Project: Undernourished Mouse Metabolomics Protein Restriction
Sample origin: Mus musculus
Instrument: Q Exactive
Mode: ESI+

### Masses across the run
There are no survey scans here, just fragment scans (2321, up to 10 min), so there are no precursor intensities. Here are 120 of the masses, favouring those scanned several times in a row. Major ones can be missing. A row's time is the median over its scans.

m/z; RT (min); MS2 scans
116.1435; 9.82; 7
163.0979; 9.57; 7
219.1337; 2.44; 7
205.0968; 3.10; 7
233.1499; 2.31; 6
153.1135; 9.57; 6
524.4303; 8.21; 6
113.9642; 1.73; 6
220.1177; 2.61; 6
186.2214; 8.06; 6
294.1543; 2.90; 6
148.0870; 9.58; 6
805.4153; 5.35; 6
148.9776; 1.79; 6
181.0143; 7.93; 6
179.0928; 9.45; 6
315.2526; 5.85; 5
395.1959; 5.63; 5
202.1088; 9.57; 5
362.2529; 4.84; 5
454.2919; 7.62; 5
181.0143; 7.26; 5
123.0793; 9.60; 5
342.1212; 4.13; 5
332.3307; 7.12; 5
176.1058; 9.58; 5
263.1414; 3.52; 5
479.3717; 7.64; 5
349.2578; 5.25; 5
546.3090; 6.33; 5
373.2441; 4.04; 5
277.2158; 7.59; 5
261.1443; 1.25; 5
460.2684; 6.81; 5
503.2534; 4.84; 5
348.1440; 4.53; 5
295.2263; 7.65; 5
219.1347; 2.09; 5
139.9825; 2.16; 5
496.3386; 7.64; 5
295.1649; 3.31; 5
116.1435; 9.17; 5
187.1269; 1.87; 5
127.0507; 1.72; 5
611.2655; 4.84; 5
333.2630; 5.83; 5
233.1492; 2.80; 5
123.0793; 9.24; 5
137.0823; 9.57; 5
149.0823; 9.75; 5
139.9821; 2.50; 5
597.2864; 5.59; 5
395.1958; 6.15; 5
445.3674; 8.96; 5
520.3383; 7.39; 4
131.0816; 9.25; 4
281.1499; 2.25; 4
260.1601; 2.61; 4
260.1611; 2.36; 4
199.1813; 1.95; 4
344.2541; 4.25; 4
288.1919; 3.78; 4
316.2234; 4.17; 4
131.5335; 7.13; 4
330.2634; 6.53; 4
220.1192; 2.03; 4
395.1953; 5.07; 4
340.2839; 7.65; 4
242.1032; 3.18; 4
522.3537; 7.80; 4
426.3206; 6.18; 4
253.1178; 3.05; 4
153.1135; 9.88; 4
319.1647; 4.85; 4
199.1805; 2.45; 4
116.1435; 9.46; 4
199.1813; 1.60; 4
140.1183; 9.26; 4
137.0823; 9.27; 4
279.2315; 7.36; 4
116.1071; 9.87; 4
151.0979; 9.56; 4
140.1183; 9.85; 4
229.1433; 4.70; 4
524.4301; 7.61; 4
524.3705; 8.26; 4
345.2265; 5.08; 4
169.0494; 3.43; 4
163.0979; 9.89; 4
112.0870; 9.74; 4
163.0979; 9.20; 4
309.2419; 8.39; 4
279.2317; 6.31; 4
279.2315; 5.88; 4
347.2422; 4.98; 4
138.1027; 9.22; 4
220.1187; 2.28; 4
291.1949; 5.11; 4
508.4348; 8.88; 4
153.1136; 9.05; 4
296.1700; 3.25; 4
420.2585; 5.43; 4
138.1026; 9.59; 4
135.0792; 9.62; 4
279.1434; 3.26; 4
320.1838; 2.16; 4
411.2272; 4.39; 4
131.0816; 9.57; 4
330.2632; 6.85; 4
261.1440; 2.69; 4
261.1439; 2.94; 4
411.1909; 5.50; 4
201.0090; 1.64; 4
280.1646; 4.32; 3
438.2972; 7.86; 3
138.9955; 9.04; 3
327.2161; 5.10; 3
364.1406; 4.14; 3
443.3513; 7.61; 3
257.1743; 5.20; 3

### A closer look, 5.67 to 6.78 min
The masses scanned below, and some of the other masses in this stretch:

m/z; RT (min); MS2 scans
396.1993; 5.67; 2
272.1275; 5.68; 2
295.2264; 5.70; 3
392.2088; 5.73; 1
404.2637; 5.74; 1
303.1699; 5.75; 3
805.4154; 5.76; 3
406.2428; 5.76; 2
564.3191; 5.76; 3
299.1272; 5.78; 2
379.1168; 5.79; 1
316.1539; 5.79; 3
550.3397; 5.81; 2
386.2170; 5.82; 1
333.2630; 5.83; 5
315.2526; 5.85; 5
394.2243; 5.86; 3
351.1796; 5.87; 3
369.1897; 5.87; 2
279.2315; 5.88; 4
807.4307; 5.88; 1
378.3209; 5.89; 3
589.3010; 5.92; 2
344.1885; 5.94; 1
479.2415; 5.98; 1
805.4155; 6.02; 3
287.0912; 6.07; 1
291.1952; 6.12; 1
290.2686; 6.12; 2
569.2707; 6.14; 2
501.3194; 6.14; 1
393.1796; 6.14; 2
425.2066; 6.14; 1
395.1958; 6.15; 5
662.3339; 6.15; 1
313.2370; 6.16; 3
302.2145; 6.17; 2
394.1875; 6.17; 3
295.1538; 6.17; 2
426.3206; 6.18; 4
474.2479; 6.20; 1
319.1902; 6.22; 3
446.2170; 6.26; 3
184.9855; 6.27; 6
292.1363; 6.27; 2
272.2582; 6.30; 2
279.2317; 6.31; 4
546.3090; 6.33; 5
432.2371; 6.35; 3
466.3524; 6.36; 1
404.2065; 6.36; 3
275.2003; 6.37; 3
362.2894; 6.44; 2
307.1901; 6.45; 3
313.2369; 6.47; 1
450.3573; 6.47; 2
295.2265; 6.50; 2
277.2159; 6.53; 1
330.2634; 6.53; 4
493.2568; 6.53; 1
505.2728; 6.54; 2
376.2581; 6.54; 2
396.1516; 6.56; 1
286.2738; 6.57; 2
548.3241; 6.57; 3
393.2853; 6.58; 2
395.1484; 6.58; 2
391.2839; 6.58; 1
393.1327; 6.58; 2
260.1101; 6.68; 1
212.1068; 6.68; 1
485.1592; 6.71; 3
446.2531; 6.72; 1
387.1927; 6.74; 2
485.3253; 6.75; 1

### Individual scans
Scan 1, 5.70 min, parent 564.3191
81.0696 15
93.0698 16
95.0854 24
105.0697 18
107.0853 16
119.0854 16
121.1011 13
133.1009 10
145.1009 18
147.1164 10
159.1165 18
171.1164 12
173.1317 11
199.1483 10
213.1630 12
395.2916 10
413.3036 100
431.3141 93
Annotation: C27H50NO9S+; most likely C27H46O9S as [M+NH4]+. No structure assigned. Estimated probability 0.98. Likely class: Steroids and steroid derivatives.
Peak assignments: 81.0696: C6H9+; 93.0698: C7H9+; 95.0854: C7H11+; 105.0697: C8H9+; 107.0853: C8H11+; 119.0854: C9H11+; 121.1011: C9H13+; 133.1009: C10H13+; 145.1009: C11H13+; 147.1164: C11H15+; 159.1165: C12H15+; 171.1164: C13H15+; 173.1317: C13H17+; 199.1483: C15H19+; 213.1630: C16H21+

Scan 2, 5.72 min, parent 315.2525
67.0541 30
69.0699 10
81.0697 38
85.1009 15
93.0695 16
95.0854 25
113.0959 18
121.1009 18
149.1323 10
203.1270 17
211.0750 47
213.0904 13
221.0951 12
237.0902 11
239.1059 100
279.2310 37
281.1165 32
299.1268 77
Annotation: C18H35O4+; most likely C18H34O4 as [M+H]+. No structure assigned. Some main peaks are unassigned, so the spectrum may be mixed.

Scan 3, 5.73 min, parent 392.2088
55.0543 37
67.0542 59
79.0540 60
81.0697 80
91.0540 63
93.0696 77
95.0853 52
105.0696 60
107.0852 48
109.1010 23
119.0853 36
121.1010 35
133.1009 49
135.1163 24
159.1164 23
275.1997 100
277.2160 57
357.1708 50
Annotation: C18H34NO6S+; most likely C18H30O6S as [M+NH4]+. No structure assigned. Estimated probability 0.72.
Peak assignments: 55.0543: C4H7+; 67.0542: C5H7+; 79.0540: C6H7+; 81.0697: C6H9+; 91.0540: C7H7+; 93.0696: C7H9+; 95.0853: C7H11+; 105.0696: C8H9+; 107.0852: C8H11+; 109.1010: C8H13+; 119.0853: C9H11+; 121.1010: C9H13+; 133.1009: C10H13+; 135.1163: C10H15+; 159.1164: C12H15+; 357.1708: C18H29O5S+ (loss of H2O + NH3)

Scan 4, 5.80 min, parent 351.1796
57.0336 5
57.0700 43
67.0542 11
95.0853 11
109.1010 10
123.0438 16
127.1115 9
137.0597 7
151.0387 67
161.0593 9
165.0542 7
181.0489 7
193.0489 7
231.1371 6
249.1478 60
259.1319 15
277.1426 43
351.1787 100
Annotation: Ion formula C19H27O6+; adduct and structure open. Estimated probability 0.99. Likely class: Organooxygen compounds.
Peak assignments: 57.0336: C3H5O+; 57.0700: C4H9+; 67.0542: C5H7+; 95.0853: C7H11+; 109.1010: C8H13+; 123.0438: C7H7O2+; 127.1115: C8H15O+; 137.0597: C8H9O2+; 151.0387: C8H7O3+; 161.0593: C10H9O2+; 165.0542: C9H9O3+; 181.0489: C9H9O4+; 193.0489: C10H9O4+; 231.1371: C15H19O2+; 249.1478: C15H21O3+; 259.1319: C16H19O3+ (loss of C3H8O3); 277.1426: C16H21O4+ (loss of C3H6O2); 351.1787: C19H27O6+ (precursor)

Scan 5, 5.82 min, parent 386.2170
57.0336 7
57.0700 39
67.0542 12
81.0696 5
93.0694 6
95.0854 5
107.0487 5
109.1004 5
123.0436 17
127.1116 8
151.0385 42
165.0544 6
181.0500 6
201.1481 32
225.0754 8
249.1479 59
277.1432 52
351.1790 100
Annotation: Likely CCCCCCCC(=O)c1c(O)cc(O)cc1CC(=O)OCC(O)CO (C19H28O7, [M+NH4]+). Estimated probability 0.79. Likely class: Organooxygen compounds.
Ranked candidates for C19H28O7 [M+NH4]+: CCCCCCCC(=O)c1c(O)cc(O)cc1CC(=O)OCC(O)CO (0.79); not listed (0.21)
Peak assignments: 57.0336: C3H5O+; 57.0700: C4H9+ from *CCCC; 67.0542: C5H7+; 81.0696: C6H9+; 93.0694: C7H9+; 95.0854: C7H11+; 107.0487: C7H7O+; 109.1004: C8H13+; 123.0436: C7H7O2+; 127.1116: C8H15O+ from *C(=O)CCCCCCC; 151.0385: C8H7O3+; 165.0544: C9H9O3+; 181.0500: C9H9O4+; 201.1481: C11H21O3+; 225.0754: C11H13O5+; 249.1479: C15H21O3+ from *Cc1cc(O)cc(O)c1C(=O)CCCCCCC; 277.1432: C16H21O4+ from *C(=O)Cc1cc(O)cc(O)c1C(=O)CCCCCCC; 351.1790: C19H27O6+ (loss of H2O + NH3)

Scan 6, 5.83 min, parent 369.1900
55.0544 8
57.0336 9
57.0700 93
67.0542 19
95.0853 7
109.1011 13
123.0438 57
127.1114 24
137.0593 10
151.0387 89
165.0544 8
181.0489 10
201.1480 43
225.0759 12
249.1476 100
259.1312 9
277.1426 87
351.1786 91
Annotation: Appears at about the same time as scan 5, and together they fit one molecule, C19H28O7, as [M+NH4]+ there and [M+H]+ here. So this ion is probably C19H29O7+.
Peak assignments: 55.0544: C4H7+; 57.0336: C3H5O+; 57.0700: C4H9+; 67.0542: C5H7+; 95.0853: C7H11+; 109.1011: C8H13+; 123.0438: C7H7O2+; 127.1114: C8H15O+; 137.0593: C8H9O2+; 151.0387: C8H7O3+; 165.0544: C9H9O3+; 181.0489: C9H9O4+; 201.1480: C11H21O3+; 225.0759: C11H13O5+; 249.1476: C15H21O3+; 259.1312: C16H19O3+; 277.1426: C16H21O4+ (loss of C3H8O3); 351.1786: C19H27O6+ (loss of H2O)

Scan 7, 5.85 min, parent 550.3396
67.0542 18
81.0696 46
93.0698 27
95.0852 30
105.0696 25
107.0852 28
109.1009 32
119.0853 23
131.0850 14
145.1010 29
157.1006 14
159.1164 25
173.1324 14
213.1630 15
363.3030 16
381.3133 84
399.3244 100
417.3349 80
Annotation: Ion formula C27H52NO8S+; adduct and structure open. Estimated probability 0.99. Likely class: Steroids and steroid derivatives.
Peak assignments: 67.0542: C5H7+; 81.0696: C6H9+; 93.0698: C7H9+; 95.0852: C7H11+; 105.0696: C8H9+; 107.0852: C8H11+; 109.1009: C8H13+; 119.0853: C9H11+; 131.0850: C10H11+; 145.1010: C11H13+; 157.1006: C12H13+; 159.1164: C12H15+; 173.1324: C13H17+; 213.1630: C16H21+

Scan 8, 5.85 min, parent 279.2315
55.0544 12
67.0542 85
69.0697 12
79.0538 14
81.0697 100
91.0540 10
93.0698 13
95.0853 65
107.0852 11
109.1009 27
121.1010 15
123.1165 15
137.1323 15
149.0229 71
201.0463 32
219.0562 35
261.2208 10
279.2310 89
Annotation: Elutes with scan 2, and together they fit one molecule, C18H34O4, as [M+H]+ there and [M+H-2H2O]+ here. From this scan alone: Tentatively the lipid FA 18:2;O (C18H32O3, [M+H-H2O]+). Estimated probability 0.54.
Peak assignments: 55.0544: C4H7+; 67.0542: C5H7+; 69.0697: C5H9+; 79.0538: C6H7+; 81.0697: C6H9+; 91.0540: C7H7+; 93.0698: C7H9+; 95.0853: C7H11+; 107.0852: C8H11+; 109.1009: C8H13+; 121.1010: C9H13+; 123.1165: C9H15+; 137.1323: C10H17+; 261.2208: C18H29O+ (loss of H2O); 279.2310: C18H31O2+ (precursor)

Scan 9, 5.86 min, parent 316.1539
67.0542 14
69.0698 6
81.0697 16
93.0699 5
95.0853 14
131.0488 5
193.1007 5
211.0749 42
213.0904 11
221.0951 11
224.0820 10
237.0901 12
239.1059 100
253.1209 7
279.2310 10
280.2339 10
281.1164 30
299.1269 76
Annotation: C18H22NO4+; most likely C18H18O4 as [M+NH4]+. No structure assigned. Estimated probability 0.99.
Ranked candidates for C18H18O4 [M+NH4]+: O=C1CCc2ccc(O)c(c2)-c2cc(ccc2O)CCCO1 (0.35); not listed (0.65)
Peak assignments: 67.0542: C5H7+; 69.0698: C5H9+; 81.0697: C6H9+; 93.0699: C7H9+; 95.0853: C7H11+; 131.0488: C9H7O+; 193.1007: C15H13+; 211.0749: C14H11O2+; 213.0904: C14H13O2+; 221.0951: C16H13O+; 237.0901: C16H13O2+; 239.1059: C16H15O2+ (loss of C2H7NO2); 253.1209: C17H17O2+ (loss of CH5NO2); 281.1164: C18H17O3+ (loss of H2O + NH3); 299.1269: C18H19O4+ (loss of NH3)

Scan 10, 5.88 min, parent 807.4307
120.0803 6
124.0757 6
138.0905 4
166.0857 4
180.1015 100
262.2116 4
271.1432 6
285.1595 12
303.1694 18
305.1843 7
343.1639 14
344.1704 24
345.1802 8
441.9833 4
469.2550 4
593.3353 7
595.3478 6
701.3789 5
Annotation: By mass alone: 124.0757 C7H10NO+, 120.0803 C8H10N+. No confident formula. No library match.

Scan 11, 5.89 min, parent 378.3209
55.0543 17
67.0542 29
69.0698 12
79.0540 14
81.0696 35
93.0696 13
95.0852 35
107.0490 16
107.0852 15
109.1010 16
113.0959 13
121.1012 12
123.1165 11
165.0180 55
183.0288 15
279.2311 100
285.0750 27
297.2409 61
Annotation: C20H44NO5+; most likely C20H40O5 as [M+NH4]+. No structure assigned. Estimated probability 0.83.
Peak assignments: 55.0543: C4H7+; 67.0542: C5H7+; 69.0698: C5H9+; 79.0540: C6H7+; 81.0696: C6H9+; 93.0696: C7H9+; 95.0852: C7H11+; 107.0490: C7H7O+; 107.0852: C8H11+; 109.1010: C8H13+; 113.0959: C7H13O+; 121.1012: C9H13+; 123.1165: C9H15+; 279.2311: C18H31O2+; 297.2409: C18H33O3+

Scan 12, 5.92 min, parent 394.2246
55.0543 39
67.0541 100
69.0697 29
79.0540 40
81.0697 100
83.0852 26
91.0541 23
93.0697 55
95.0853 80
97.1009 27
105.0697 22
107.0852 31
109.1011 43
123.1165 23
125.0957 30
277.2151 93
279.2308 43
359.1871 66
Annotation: C18H36NO6S+; most likely C18H32O6S as [M+NH4]+. No structure assigned. Estimated probability 0.89. Likely class: Fatty Acyls.
Peak assignments: 55.0543: C4H7+; 67.0541: C5H7+; 69.0697: C5H9+; 79.0540: C6H7+; 81.0697: C6H9+; 83.0852: C6H11+; 91.0541: C7H7+; 93.0697: C7H9+; 95.0853: C7H11+; 97.1009: C7H13+; 105.0697: C8H9+; 107.0852: C8H11+; 109.1011: C8H13+; 123.1165: C9H15+; 125.0957: C8H13O+; 359.1871: C18H31O5S+ (loss of H2O + NH3)

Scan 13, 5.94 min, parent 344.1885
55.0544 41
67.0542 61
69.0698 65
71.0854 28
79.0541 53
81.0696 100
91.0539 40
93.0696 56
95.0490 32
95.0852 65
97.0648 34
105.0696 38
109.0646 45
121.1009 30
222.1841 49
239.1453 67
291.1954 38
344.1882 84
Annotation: Ion formula probably C17H30NO4S+. Estimated probability 0.54.
Peak assignments: 55.0544: C4H7+; 67.0542: C5H7+; 69.0698: C5H9+; 71.0854: C5H11+; 79.0541: C6H7+; 81.0696: C6H9+; 91.0539: C7H7+; 93.0696: C7H9+; 95.0490: C6H7O+; 95.0852: C7H11+; 97.0648: C6H9O+; 105.0696: C8H9+; 109.0646: C7H9O+; 121.1009: C9H13+; 222.1841: C14H24NO+; 239.1453: C14H23OS+; 344.1882: C17H30NO4S+ (precursor)

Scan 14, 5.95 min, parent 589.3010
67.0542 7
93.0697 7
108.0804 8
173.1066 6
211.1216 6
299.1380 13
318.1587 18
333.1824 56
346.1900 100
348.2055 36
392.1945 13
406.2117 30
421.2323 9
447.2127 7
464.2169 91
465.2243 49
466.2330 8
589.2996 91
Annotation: C33H41N4O6+; most likely C33H40N4O6 as [M+H]+. No structure assigned. Estimated probability 0.84. Likely class: Tetrapyrroles and derivatives.
Ranked candidates for C33H40N4O6 [M+H]+: CC=C1C(=CC2=NC(=Cc3[nH]c(CC4NC(=O)C(CC)=C4C)c(C)c3CCC(=O)O)C(CCC(=O)O)=C2C)NC(=O)C1C (in silico) (0.10); not listed (0.90)
Peak assignments: 67.0542: C5H7+; 93.0697: C7H9+; 108.0804: C7H10N+; 173.1066: C11H13N2+; 211.1216: C14H15N2+; 299.1380: C17H19N2O3+; 318.1587: C20H20N3O+; 333.1824: C21H23N3O+•; 346.1900: C22H24N3O+; 348.2055: C22H26N3O+; 392.1945: C23H26N3O3+; 406.2117: C24H28N3O3+; 421.2323: C22H33N2O6+; 464.2169: C26H30N3O5+; 466.2330: C26H32N3O5+; 589.2996: C33H41N4O6+ (precursor)

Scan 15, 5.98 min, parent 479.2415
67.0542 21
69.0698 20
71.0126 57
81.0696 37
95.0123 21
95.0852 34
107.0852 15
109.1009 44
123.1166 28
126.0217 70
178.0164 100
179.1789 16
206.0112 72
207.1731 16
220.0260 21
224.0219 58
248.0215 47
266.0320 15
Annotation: Ranked ion formulas (unconfirmed): C21H39N2O8S+, score 0.52. Assuming C21H39N2O8S+: fragment formulas: 266.0320 C8H12NO7S+, 248.0215 C8H10NO6S+, 224.0219 C6H10NO6S+, 207.1731 C14H23O+, 206.0112 C6H8NO5S+, 179.1789 C13H23+, 178.0164 C5H8NO4S+, 126.0217 C2H8NO3S+, 123.1166 C9H15+, 109.1009 C8H13+, 107.0852 C8H11+, 95.0852 C7H11+, 95.0123 C5H3O2+, 81.0696 C6H9+, 71.0126 C3H3O2+, 69.0698 C5H9+, 67.0542 C5H7+. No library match.

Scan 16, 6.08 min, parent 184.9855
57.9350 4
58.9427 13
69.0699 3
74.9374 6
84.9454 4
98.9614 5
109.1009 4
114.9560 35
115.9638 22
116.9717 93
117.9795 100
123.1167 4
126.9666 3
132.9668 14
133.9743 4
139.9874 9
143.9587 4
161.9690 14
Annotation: Reads as inorganic or metal-containing ion. Estimated probability 0.80.

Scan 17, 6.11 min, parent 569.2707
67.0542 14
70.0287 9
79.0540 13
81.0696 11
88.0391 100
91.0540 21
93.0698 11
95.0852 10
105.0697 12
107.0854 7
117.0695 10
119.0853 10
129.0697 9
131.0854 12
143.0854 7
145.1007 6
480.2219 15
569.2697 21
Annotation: C28H45N2O6S2+; most likely C28H44N2O6S2 as [M+H]+. No structure assigned. Estimated probability 0.78.
Peak assignments: 67.0542: C5H7+; 70.0287: C3H4NO+; 79.0540: C6H7+; 81.0696: C6H9+; 88.0391: C3H6NO2+; 91.0540: C7H7+; 93.0698: C7H9+; 95.0852: C7H11+; 105.0697: C8H9+; 107.0854: C8H11+; 117.0695: C9H9+; 119.0853: C9H11+; 129.0697: C10H9+; 131.0854: C10H11+; 143.0854: C11H11+; 145.1007: C11H13+; 480.2219: C25H38NO4S2+ (loss of C3H7NO2); 569.2697: C28H45N2O6S2+ (precursor)

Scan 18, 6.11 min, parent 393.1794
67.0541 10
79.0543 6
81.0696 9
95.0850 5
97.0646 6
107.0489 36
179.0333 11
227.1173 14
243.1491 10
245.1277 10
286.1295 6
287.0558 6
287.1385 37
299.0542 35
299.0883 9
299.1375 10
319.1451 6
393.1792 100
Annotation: Ion formula probably C23H25N2O4+. This scan alone may not settle the call. Estimated probability 0.72.
Peak assignments: 67.0541: C5H7+; 79.0543: C6H7+; 81.0696: C6H9+; 95.0850: C7H11+; 97.0646: C6H9O+; 107.0489: C7H7O+; 179.0333: C9H7O4+; 227.1173: C14H15N2O+; 243.1491: C15H19N2O+; 245.1277: C14H17N2O2+; 286.1295: C16H18N2O3+•; 287.1385: C16H19N2O3+; 299.1375: C17H19N2O3+ (loss of C6H6O); 393.1792: C23H25N2O4+ (precursor)

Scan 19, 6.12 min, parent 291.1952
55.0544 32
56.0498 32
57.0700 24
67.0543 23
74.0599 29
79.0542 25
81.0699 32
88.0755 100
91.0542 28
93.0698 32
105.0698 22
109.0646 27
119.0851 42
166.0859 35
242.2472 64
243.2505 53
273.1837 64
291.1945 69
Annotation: Ion formula probably C18H27O3+. Estimated probability 0.78.
Peak assignments: 55.0544: C4H7+; 57.0700: C4H9+; 67.0543: C5H7+; 79.0542: C6H7+; 81.0699: C6H9+; 91.0542: C7H7+; 93.0698: C7H9+; 105.0698: C8H9+; 109.0646: C7H9O+; 119.0851: C9H11+; 273.1837: C18H25O2+ (loss of H2O); 291.1945: C18H27O3+ (precursor)

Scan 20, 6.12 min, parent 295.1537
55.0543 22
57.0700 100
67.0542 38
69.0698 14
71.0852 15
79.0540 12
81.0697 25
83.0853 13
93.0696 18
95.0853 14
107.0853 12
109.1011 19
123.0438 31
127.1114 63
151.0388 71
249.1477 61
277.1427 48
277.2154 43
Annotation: C16H23O5+; most likely C16H22O5 as [M+H]+. No structure assigned. Estimated probability 0.95.
Ranked candidates for C16H22O5 [M+H]+: Cytosporone A, CCCCCCCC(=O)c1c(O)cc(O)cc1CC(=O)O (0.47); not listed (0.53)
Peak assignments: 55.0543: C4H7+; 57.0700: C4H9+; 67.0542: C5H7+; 69.0698: C5H9+; 71.0852: C5H11+; 79.0540: C6H7+; 81.0697: C6H9+; 83.0853: C6H11+; 93.0696: C7H9+; 95.0853: C7H11+; 107.0853: C8H11+; 109.1011: C8H13+; 123.0438: C7H7O2+; 127.1114: C8H15O+; 151.0388: C8H7O3+; 249.1477: C15H21O3+ (loss of CH2O2); 277.1427: C16H21O4+ (loss of H2O)

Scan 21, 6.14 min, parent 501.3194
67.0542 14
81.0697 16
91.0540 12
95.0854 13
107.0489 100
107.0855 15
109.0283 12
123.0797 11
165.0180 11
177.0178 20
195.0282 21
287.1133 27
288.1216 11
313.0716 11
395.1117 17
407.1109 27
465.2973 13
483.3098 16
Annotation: Ion formula probably C30H45O6+. This scan alone may not settle the call. Estimated probability 0.80.
Peak assignments: 67.0542: C5H7+; 81.0697: C6H9+; 91.0540: C7H7+; 95.0854: C7H11+; 107.0489: C7H7O+; 107.0855: C8H11+; 109.0283: C6H5O2+; 123.0797: C8H11O+; 165.0180: C8H5O4+; 177.0178: C9H5O4+; 195.0282: C9H7O5+; 465.2973: C30H41O4+ (loss of 2 H2O); 483.3098: C30H43O5+ (loss of H2O)

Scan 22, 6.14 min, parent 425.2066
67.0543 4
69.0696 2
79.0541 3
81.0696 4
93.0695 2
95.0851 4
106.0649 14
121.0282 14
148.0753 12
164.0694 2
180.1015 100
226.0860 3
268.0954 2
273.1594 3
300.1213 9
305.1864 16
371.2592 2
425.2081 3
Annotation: Ion formula probably C24H29N2O5+. Estimated probability 0.54.
Peak assignments: 67.0543: C5H7+; 81.0696: C6H9+; 106.0649: C7H8N+; 121.0282: C7H5O2+; 148.0753: C9H10NO+; 180.1015: C10H14NO2+; 300.1213: C17H18NO4+; 305.1864: C17H25N2O3+; 425.2081: C24H29N2O5+ (precursor)

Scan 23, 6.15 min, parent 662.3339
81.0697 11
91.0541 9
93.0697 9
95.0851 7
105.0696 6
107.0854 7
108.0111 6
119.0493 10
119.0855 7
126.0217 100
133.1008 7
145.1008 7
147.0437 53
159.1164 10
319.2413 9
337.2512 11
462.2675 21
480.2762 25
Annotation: C35H52NO9S+; most likely C35H51NO9S as [M+H]+. No structure assigned. Estimated probability 0.86. Likely class: Steroids and steroid derivatives.
Peak assignments: 81.0697: C6H9+; 91.0541: C7H7+; 93.0697: C7H9+; 95.0851: C7H11+; 105.0696: C8H9+; 107.0854: C8H11+; 108.0111: C2H6NO2S+; 119.0493: C8H7O+; 119.0855: C9H11+; 126.0217: C2H8NO3S+; 133.1008: C10H13+; 145.1008: C11H13+; 147.0437: C9H7O2+; 159.1164: C12H15+; 319.2413: C24H31+; 337.2512: C24H33O+; 480.2762: C26H42NO5S+

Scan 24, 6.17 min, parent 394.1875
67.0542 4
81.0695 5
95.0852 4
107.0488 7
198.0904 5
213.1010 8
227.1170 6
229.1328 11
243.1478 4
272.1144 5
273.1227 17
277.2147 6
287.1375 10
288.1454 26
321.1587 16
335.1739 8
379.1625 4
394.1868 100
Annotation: Reads as metal adduct ion. Estimated probability 0.58.

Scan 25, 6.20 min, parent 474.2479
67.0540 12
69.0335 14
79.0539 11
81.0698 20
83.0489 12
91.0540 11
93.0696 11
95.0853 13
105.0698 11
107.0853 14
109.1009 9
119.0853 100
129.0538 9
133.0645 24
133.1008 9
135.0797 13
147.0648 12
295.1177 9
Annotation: Ion formula probably C26H36NO7+. Estimated probability 0.52.
Peak assignments: 67.0540: C5H7+; 69.0335: C4H5O+; 79.0539: C6H7+; 81.0698: C6H9+; 83.0489: C5H7O+; 91.0540: C7H7+; 93.0696: C7H9+; 95.0853: C7H11+; 105.0698: C8H9+; 107.0853: C8H11+; 109.1009: C8H13+; 119.0853: C9H11+; 129.0538: C6H9O3+; 133.0645: C9H9O+; 133.1008: C10H13+; 135.0797: C9H11O+; 147.0648: C6H11O4+; 295.1177: C15H19O6+

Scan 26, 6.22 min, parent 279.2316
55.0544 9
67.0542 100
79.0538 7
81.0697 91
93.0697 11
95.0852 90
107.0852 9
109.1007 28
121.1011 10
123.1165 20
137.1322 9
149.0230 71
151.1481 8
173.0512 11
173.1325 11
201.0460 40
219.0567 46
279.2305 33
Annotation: Tentatively the lipid FA 18:2;O (C18H32O3, [M+H-H2O]+). Estimated probability 0.54.
Peak assignments: 55.0544: C4H7+; 67.0542: C5H7+; 79.0538: C6H7+; 81.0697: C6H9+; 93.0697: C7H9+; 95.0852: C7H11+; 107.0852: C8H11+; 109.1007: C8H13+; 121.1011: C9H13+; 123.1165: C9H15+; 137.1322: C10H17+; 151.1481: C11H19+; 279.2305: C18H31O2+ (precursor)

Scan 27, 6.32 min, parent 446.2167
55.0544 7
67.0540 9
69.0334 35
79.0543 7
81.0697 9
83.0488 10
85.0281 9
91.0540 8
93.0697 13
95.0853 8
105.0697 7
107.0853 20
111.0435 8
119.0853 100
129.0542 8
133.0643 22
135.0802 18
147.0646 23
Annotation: Ranked ion formulas (unconfirmed): C24H32NO7+, score 0.82. The first would be C24H28O7 as [M+NH4]+. Assuming C24H32NO7+: peaks explained: 147.0646 C6H11O4+, 135.0802 C9H11O+, 133.0643 C9H9O+, 129.0542 C6H9O3+, 119.0853 C9H11+, 111.0435 C6H7O2+, 107.0853 C8H11+, 105.0697 C8H9+, 95.0853 C7H11+, 93.0697 C7H9+, 91.0540 C7H7+, 85.0281 C4H5O2+, 83.0488 C5H7O+, 81.0697 C6H9+, 79.0543 C6H7+, 69.0334 C4H5O+, 67.0540 C5H7+, 55.0544 C4H7+. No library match.

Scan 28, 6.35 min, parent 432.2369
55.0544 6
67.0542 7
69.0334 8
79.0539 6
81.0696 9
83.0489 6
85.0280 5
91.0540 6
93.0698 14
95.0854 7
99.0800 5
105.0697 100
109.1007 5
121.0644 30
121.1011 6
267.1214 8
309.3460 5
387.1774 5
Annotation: Ion formula probably C24H34NO6+. Estimated probability 0.85.
Peak assignments: 55.0544: C4H7+; 67.0542: C5H7+; 69.0334: C4H5O+; 79.0539: C6H7+; 81.0696: C6H9+; 83.0489: C5H7O+; 85.0280: C4H5O2+; 91.0540: C7H7+; 93.0698: C7H9+; 95.0854: C7H11+; 99.0800: C6H11O+; 105.0697: C8H9+; 109.1007: C8H13+; 121.0644: C8H9O+; 121.1011: C9H13+; 267.1214: C14H19O5+

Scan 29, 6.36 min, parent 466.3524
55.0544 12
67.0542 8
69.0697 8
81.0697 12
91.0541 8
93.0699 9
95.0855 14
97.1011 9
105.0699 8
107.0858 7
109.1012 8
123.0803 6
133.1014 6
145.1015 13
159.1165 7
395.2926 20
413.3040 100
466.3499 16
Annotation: Ion formula C27H48NO5+; adduct and structure open. Estimated probability 0.99. Likely class: Steroids and steroid derivatives.
Peak assignments: 55.0544: C4H7+; 67.0542: C5H7+; 69.0697: C5H9+; 81.0697: C6H9+; 91.0541: C7H7+; 93.0699: C7H9+; 95.0855: C7H11+; 97.1011: C7H13+; 105.0699: C8H9+; 107.0858: C8H11+; 109.1012: C8H13+; 123.0803: C8H11O+; 133.1014: C10H13+; 145.1015: C11H13+; 159.1165: C12H15+; 395.2926: C27H39O2+; 413.3040: C27H41O3+ (loss of 2 H2O + NH3); 466.3499: C27H48NO5+ (precursor)

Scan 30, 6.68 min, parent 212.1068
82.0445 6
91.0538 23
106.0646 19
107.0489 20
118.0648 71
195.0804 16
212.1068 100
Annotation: Ion formula C14H14NO+; adduct and structure open. Estimated probability 1.00.
Peak assignments: 91.0538: C7H7+; 106.0646: C7H8N+; 107.0489: C7H7O+; 118.0648: C8H8N+ (loss of C6H6O); 195.0804: C14H11O+ (loss of NH3); 212.1068: C14H14NO+ (precursor)

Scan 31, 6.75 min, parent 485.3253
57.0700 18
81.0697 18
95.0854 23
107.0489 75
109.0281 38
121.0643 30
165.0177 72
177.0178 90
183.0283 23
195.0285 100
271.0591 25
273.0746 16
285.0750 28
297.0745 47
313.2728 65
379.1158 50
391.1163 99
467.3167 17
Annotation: Ion formula C30H45O5+; adduct and structure open. Another ion of the same compound would help confirm this. Estimated probability 0.90.
Peak assignments: 57.0700: C4H9+; 81.0697: C6H9+; 95.0854: C7H11+; 107.0489: C7H7O+; 109.0281: C6H5O2+; 121.0643: C8H9O+; 165.0177: C8H5O4+; 177.0178: C9H5O4+; 183.0283: C8H7O5+; 195.0285: C9H7O5+; 273.0746: C15H13O5+; 313.2728: C19H37O3+; 467.3167: C30H43O4+ (loss of H2O)

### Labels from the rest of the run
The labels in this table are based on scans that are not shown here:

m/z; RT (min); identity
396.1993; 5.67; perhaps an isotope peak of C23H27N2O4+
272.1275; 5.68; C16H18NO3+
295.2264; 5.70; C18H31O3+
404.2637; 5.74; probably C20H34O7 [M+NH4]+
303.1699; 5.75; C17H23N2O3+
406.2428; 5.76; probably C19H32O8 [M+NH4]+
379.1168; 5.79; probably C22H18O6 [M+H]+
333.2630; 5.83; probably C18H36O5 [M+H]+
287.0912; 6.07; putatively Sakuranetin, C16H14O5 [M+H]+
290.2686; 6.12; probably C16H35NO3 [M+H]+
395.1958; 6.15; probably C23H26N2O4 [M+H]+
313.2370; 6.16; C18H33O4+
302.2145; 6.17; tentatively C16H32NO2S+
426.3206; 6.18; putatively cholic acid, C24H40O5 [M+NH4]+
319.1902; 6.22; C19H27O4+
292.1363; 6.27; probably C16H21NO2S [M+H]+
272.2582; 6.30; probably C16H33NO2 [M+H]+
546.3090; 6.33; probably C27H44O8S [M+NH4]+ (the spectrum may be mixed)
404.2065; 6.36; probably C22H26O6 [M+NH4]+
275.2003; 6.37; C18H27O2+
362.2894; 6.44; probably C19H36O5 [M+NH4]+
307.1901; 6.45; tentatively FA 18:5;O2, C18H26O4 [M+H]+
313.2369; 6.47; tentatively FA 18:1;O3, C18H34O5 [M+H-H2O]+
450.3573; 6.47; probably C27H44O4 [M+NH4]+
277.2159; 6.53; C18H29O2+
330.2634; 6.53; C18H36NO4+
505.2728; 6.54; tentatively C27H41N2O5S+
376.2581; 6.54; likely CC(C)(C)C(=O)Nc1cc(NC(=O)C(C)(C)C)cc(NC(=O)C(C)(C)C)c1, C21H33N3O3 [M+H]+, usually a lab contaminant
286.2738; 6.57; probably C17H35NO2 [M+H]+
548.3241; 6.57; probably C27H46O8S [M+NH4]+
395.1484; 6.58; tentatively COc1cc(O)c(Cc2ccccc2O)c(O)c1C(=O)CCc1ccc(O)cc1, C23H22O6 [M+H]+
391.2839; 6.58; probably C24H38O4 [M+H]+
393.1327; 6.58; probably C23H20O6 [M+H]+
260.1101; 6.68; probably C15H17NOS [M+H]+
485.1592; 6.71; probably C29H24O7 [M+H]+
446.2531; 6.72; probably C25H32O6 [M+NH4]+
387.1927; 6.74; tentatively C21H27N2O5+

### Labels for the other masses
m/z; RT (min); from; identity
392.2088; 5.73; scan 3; probably C18H30O6S [M+NH4]+
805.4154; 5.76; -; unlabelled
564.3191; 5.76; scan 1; probably C27H46O9S [M+NH4]+
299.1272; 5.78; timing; probably [M+H]+ of the molecule that gives 316.1539 (C18H18O4)
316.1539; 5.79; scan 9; probably C18H18O4 [M+NH4]+
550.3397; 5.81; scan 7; C27H52NO8S+
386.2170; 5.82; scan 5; likely CCCCCCCC(=O)c1c(O)cc(O)cc1CC(=O)OCC(O)CO, C19H28O7 [M+NH4]+
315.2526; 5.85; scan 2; probably C18H34O4 [M+H]+ (the spectrum may be mixed)
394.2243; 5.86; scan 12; probably C18H32O6S [M+NH4]+
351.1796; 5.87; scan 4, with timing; probably [M+H-H2O]+ of the molecule that gives 386.2170 (likely CCCCCCCC(=O)c1c(O)cc(O)cc1CC(=O)OCC(O)CO)
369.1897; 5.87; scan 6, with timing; probably [M+H]+ of the molecule that gives 386.2170 (likely CCCCCCCC(=O)c1c(O)cc(O)cc1CC(=O)OCC(O)CO)
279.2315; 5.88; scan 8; tentatively FA 18:2;O, C18H32O3 [M+H-H2O]+
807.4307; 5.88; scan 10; unlabelled
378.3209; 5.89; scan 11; probably C20H40O5 [M+NH4]+
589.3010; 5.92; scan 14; probably C33H40N4O6 [M+H]+
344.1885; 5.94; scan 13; tentatively C17H30NO4S+
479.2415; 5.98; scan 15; unlabelled
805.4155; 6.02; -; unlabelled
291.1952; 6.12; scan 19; tentatively C18H27O3+
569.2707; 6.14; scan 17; probably C28H44N2O6S2 [M+H]+
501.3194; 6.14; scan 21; tentatively C30H45O6+
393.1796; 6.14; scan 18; tentatively C23H25N2O4+
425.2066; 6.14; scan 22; tentatively C24H29N2O5+
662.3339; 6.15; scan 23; probably C35H51NO9S [M+H]+
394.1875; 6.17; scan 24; probably a metal adduct ion
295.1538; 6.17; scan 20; probably C16H22O5 [M+H]+
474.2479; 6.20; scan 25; tentatively C26H36NO7+
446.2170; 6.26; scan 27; unlabelled
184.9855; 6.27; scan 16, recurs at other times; probably an inorganic or metal-containing ion (perhaps background, or a peak's tail)
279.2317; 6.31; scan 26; tentatively FA 18:2;O, C18H32O3 [M+H-H2O]+
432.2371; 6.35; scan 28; tentatively C24H34NO6+
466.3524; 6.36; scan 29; C27H48NO5+
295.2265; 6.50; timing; probably [M+H-2H2O]+ of the molecule that gives 313.2369 (tentatively FA 18:1;O3)
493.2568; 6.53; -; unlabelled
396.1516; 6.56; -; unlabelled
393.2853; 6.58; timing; probably [M+NH4]+ of the molecule that gives 376.2581 (C21H33N3O3), usually a lab contaminant
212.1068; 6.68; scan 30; C14H14NO+
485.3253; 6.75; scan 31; probably C30H45O5+

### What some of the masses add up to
- At 5.79 min, 2 masses probably come from one molecule, C18H18O4: 316.1539 [M+NH4]+ and 299.1272 [M+H]+.
- At 5.82 min, 3 masses probably come from one molecule, likely CCCCCCCC(=O)c1c(O)cc(O)cc1CC(=O)OCC(O)CO (C19H28O7): 386.2170 [M+NH4]+, 369.1897 [M+H]+ and 351.1796 [M+H-H2O]+.
- At 6.47 min, 2 masses probably come from one molecule, tentatively FA 18:1;O3 (C18H34O5): 313.2369 [M+H-H2O]+ and 295.2265 [M+H-2H2O]+.
- At 6.54 min, 2 masses probably come from one molecule, likely CC(C)(C)C(=O)Nc1cc(NC(=O)C(C)(C)C)cc(NC(=O)C(C)(C)C)c1 (C21H33N3O3), usually a lab contaminant: 376.2581 [M+H]+ and 393.2853 [M+NH4]+.